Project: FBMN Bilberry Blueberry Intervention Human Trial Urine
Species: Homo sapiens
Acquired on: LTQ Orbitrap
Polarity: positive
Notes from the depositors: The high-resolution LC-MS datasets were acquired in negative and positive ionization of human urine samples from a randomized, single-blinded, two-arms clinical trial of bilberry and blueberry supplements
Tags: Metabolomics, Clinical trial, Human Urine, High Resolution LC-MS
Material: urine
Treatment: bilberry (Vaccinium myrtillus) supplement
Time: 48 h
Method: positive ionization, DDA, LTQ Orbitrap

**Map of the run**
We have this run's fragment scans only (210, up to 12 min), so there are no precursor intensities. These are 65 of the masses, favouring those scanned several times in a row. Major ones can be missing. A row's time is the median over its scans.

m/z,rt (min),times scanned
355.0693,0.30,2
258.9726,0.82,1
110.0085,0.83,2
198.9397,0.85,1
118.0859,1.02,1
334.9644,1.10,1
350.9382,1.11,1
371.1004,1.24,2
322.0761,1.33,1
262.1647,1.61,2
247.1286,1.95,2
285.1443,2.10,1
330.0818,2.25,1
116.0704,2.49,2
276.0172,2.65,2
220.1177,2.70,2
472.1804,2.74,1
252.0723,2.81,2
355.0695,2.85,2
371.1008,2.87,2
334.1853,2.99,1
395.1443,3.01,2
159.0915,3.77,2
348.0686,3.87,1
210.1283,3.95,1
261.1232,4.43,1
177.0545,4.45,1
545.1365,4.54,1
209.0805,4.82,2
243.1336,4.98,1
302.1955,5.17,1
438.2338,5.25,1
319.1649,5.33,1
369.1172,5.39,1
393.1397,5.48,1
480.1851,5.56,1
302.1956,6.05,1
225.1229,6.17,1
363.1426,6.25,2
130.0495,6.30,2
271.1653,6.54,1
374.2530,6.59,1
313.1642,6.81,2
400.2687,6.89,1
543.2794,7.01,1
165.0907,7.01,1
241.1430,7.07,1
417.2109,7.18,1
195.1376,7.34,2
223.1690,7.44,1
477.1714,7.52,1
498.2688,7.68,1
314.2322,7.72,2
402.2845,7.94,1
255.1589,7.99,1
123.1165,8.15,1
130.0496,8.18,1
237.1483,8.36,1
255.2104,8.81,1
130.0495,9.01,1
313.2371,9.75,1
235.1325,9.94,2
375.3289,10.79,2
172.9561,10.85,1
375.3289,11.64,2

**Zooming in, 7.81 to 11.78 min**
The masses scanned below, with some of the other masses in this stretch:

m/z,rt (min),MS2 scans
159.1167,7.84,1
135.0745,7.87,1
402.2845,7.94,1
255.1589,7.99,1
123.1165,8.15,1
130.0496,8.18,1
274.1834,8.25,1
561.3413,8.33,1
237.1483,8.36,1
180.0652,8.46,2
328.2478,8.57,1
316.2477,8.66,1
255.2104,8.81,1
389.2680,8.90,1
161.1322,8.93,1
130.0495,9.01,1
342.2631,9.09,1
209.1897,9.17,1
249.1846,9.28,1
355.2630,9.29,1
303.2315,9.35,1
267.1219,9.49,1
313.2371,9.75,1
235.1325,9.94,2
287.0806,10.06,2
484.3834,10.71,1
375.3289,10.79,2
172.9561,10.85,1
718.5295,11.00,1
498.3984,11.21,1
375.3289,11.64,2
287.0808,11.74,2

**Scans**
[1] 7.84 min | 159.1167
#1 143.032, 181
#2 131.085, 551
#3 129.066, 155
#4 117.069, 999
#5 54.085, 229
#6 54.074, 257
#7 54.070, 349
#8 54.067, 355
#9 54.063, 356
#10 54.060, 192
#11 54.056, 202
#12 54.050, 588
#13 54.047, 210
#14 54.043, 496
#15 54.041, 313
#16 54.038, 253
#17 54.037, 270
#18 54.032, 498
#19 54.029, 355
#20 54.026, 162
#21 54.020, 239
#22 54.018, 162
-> Best ion formula, uncertain: C12H15+. Some main peaks are unassigned, so the spectrum may be mixed.

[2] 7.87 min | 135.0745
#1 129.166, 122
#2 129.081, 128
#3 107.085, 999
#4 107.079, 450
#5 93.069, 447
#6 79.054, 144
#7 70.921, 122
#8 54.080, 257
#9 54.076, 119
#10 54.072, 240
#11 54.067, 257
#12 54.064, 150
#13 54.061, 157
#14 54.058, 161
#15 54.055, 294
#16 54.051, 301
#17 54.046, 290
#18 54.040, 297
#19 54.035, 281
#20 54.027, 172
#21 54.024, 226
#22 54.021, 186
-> Losses from the precursor: CO to 107.079.

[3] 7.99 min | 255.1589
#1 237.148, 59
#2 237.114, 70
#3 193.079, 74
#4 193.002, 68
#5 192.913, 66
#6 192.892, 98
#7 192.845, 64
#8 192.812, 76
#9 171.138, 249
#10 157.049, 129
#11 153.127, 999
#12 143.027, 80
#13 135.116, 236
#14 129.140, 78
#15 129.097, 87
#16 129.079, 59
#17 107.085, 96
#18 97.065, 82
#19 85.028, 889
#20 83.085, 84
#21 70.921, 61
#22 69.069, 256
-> C14H23O4+; most likely C14H22O4 as [M+H]+. No structure assigned.
Peak assignments:
69.069 = C5H9+
83.085 = C6H11+
85.028 = C4H5O2+
97.065 = C6H9O+
107.085 = C8H11+
135.116 = C10H15+
153.127 = C10H17O+
157.049 = C7H9O4+
171.138 = C10H19O2+
237.148 = C14H21O3+

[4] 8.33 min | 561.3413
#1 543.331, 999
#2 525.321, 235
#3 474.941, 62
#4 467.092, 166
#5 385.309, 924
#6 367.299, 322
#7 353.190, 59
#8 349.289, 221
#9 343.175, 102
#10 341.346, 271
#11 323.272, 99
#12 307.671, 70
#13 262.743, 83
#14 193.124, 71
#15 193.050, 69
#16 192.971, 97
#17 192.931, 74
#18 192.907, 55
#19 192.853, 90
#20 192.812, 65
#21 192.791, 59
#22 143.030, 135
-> Composition C32H49O8+; not identified further.
Peak assignments:
193.050 = C10H9O4+
323.272 = C24H35+
343.175 = C17H27O7+
349.289 = C26H37+
367.299 = C26H39O+
385.309 = C26H41O2+
525.321 = C32H45O6+
543.331 = C32H47O7+

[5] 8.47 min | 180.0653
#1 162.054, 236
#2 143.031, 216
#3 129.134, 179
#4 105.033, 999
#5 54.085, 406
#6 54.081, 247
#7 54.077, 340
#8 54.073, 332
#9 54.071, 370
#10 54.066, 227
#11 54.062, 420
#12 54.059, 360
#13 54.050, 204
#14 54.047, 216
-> Tentatively Hippuric acid, O=C(O)CNC(=O)c1ccccc1 or a related isomer (C9H9NO3, [M+H]+). Some main peaks are unassigned, so the spectrum may be mixed.

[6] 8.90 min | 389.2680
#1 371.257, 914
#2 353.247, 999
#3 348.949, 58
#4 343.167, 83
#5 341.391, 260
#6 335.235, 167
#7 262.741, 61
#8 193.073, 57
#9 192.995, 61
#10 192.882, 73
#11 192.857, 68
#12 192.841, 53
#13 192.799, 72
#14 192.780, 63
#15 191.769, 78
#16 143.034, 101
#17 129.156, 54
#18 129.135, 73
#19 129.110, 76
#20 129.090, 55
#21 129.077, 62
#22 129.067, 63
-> C24H37O4+; most likely C24H36O4 as [M+H]+. No structure assigned. Likely class: Steroids and steroid derivatives.
Candidates for C24H36O4 [M+H]+, with the chance of each:
0.23 3,12-Diketocholanic acid, CC(CCC(=O)O)C1CCC2C3CCC4CC(=O)CCC4(C)C3CC(=O)C12C
0.15 3beta-Hydroxy-11-oxo-5beta-chol-8-en-24-oic Acid, CC(CCC(=O)O)C1CCC2C3=C(C(=O)CC21C)C1(C)CCC(O)CC1CC3
0.08 3alpha-Hydroxy-15-oxo-5beta-chol-8-en-24-oic Acid, CC(CCC(=O)O)C1CC(=O)C2C3=C(CCC21C)C1(C)CCC(O)CC1CC3
0.54 not listed
Peak assignments:
129.090 = C7H13O2+
335.235 = C24H31O+
353.247 = C24H33O2+
371.257 = C24H35O3+

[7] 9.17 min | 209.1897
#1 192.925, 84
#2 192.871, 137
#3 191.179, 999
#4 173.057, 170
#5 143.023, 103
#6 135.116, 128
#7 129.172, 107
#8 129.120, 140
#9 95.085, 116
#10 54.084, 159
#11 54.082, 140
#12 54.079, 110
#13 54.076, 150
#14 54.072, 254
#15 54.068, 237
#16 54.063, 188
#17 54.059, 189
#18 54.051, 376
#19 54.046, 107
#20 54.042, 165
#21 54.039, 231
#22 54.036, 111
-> C14H25O+; most likely C14H24O as [M+H]+. No structure assigned. Some main peaks are unassigned, so the spectrum may be mixed.

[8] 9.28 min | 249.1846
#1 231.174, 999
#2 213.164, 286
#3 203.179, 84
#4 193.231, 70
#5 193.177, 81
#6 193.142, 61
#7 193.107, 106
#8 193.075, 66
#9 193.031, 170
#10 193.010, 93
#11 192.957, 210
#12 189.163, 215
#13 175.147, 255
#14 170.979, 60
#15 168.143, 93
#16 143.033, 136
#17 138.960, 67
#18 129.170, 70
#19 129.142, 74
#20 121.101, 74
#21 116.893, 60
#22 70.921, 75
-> C16H25O2+; most likely C16H24O2 as [M+H]+. No structure assigned.
Peak assignments:
121.101 = C9H13+
175.147 = C13H19+
189.163 = C14H21+
203.179 = C15H23+
213.164 = C16H21+
231.174 = C16H23O+

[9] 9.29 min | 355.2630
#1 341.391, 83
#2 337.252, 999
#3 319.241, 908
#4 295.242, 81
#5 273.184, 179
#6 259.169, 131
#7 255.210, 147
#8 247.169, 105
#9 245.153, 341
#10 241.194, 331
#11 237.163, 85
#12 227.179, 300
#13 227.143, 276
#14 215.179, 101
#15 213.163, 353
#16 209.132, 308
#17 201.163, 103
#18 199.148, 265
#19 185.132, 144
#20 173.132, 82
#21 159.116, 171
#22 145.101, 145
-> C24H35O2+; most likely C24H38O4 as [M+H-2H2O]+. No structure assigned. Likely class: Steroids and steroid derivatives.
Candidates for C24H38O4 [M+H-2H2O]+, with the chance of each:
0.36 Apocholic acid, CC(CCC(=O)O)C1CCC2=C3CCC4CC(O)CCC4(C)C3CC(O)C21C
0.16 CC(CCC(=O)O)C1CCC2C3C(O)CC4CCC=CC4(C)C3CC(O)C12C
0.09 3alpha,7beta-Dihydroxy-5beta-chol-22-en-24-oic Acid, CC(C=CC(=O)O)C1CCC2C3C(O)CC4CC(O)CCC4(C)C3CCC12C
0.39 not listed
Peak assignments:
145.101 = C11H13+
159.116 = C12H15+
173.132 = C13H17+
185.132 = C14H17+
199.148 = C15H19+
201.163 = C15H21+
209.132 = C16H17+
213.163 = C16H21+
215.179 = C16H23+
227.143 = C16H19O+
227.179 = C17H23+
237.163 = C18H21+
241.194 = C18H25+
245.153 = C16H21O2+
247.169 = C16H23O2+
255.210 = C19H27+
259.169 = C17H23O2+
273.184 = C18H25O2+
295.242 = C22H31+
319.241 = C24H31+
337.252 = C24H33O+

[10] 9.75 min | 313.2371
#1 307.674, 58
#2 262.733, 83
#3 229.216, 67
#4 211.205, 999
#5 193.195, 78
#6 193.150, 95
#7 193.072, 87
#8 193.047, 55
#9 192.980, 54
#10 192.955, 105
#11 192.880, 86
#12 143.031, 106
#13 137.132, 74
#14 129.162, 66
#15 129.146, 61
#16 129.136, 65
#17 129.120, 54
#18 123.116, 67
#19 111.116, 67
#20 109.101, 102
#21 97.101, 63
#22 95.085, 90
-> Composition C18H33O4+; not identified further.
Peak assignments:
95.085 = C7H11+
97.101 = C7H13+
109.101 = C8H13+
111.116 = C8H15+
123.116 = C9H15+
137.132 = C10H17+
193.195 = C14H25+
211.205 = C14H27O+
229.216 = C14H29O2+

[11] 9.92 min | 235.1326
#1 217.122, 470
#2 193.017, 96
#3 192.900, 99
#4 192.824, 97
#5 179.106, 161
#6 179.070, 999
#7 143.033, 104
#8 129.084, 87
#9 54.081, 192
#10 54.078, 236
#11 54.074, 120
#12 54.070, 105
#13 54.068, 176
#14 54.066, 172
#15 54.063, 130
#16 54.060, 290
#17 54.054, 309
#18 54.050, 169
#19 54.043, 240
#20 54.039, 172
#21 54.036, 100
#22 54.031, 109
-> Composition C14H19O3+; not identified further. Some main peaks are unassigned, so the spectrum may be mixed.

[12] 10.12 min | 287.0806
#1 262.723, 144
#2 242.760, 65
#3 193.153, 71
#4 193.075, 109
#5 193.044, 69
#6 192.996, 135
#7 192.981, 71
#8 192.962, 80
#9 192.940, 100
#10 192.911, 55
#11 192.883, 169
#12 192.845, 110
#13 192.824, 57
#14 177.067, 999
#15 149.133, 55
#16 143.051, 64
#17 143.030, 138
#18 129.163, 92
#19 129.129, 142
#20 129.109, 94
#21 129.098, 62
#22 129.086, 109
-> Best ion formula, uncertain: C9H21O6P2+.

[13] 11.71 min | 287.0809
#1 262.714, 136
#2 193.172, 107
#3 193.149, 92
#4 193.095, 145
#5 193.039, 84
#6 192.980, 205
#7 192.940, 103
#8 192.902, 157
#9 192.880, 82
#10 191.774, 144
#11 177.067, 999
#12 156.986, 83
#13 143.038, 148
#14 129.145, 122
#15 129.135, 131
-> Best ion formula, uncertain: C9H21O6P2+. Some main peaks are unassigned, so the spectrum may be mixed.

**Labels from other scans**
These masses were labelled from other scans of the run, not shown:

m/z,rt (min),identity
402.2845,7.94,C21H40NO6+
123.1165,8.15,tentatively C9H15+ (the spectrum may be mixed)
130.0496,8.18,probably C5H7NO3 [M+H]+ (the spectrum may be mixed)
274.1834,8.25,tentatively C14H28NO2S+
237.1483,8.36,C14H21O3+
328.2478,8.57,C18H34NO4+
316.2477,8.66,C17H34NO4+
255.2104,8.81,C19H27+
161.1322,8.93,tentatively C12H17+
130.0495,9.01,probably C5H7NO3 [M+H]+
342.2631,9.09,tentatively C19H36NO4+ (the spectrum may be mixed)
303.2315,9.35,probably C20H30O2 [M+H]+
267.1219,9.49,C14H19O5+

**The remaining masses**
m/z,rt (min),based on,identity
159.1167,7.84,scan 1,tentatively C12H15+ (the spectrum may be mixed)
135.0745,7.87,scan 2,unlabelled
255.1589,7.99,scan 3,probably C14H22O4 [M+H]+
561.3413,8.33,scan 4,C32H49O8+
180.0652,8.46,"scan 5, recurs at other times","tentatively Hippuric acid or an isomer, C9H9NO3 [M+H]+ (the spectrum may be mixed) (perhaps background, or a peak's tail)"
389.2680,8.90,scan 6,probably C24H36O4 [M+H]+
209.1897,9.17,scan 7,probably C14H24O [M+H]+ (the spectrum may be mixed)
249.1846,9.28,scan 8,probably C16H24O2 [M+H]+
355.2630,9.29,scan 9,probably C24H38O4 [M+H-2H2O]+
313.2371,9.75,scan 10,C18H33O4+
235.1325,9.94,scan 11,probably C14H19O3+ (the spectrum may be mixed)
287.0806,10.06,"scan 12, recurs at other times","tentatively C9H21O6P2+ (perhaps background, or a peak's tail)"
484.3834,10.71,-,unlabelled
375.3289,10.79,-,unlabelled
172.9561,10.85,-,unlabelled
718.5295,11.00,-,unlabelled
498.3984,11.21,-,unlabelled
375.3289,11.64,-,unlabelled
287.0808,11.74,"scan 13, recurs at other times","tentatively C9H21O6P2+ (the spectrum may be mixed) (perhaps background, or a peak's tail)"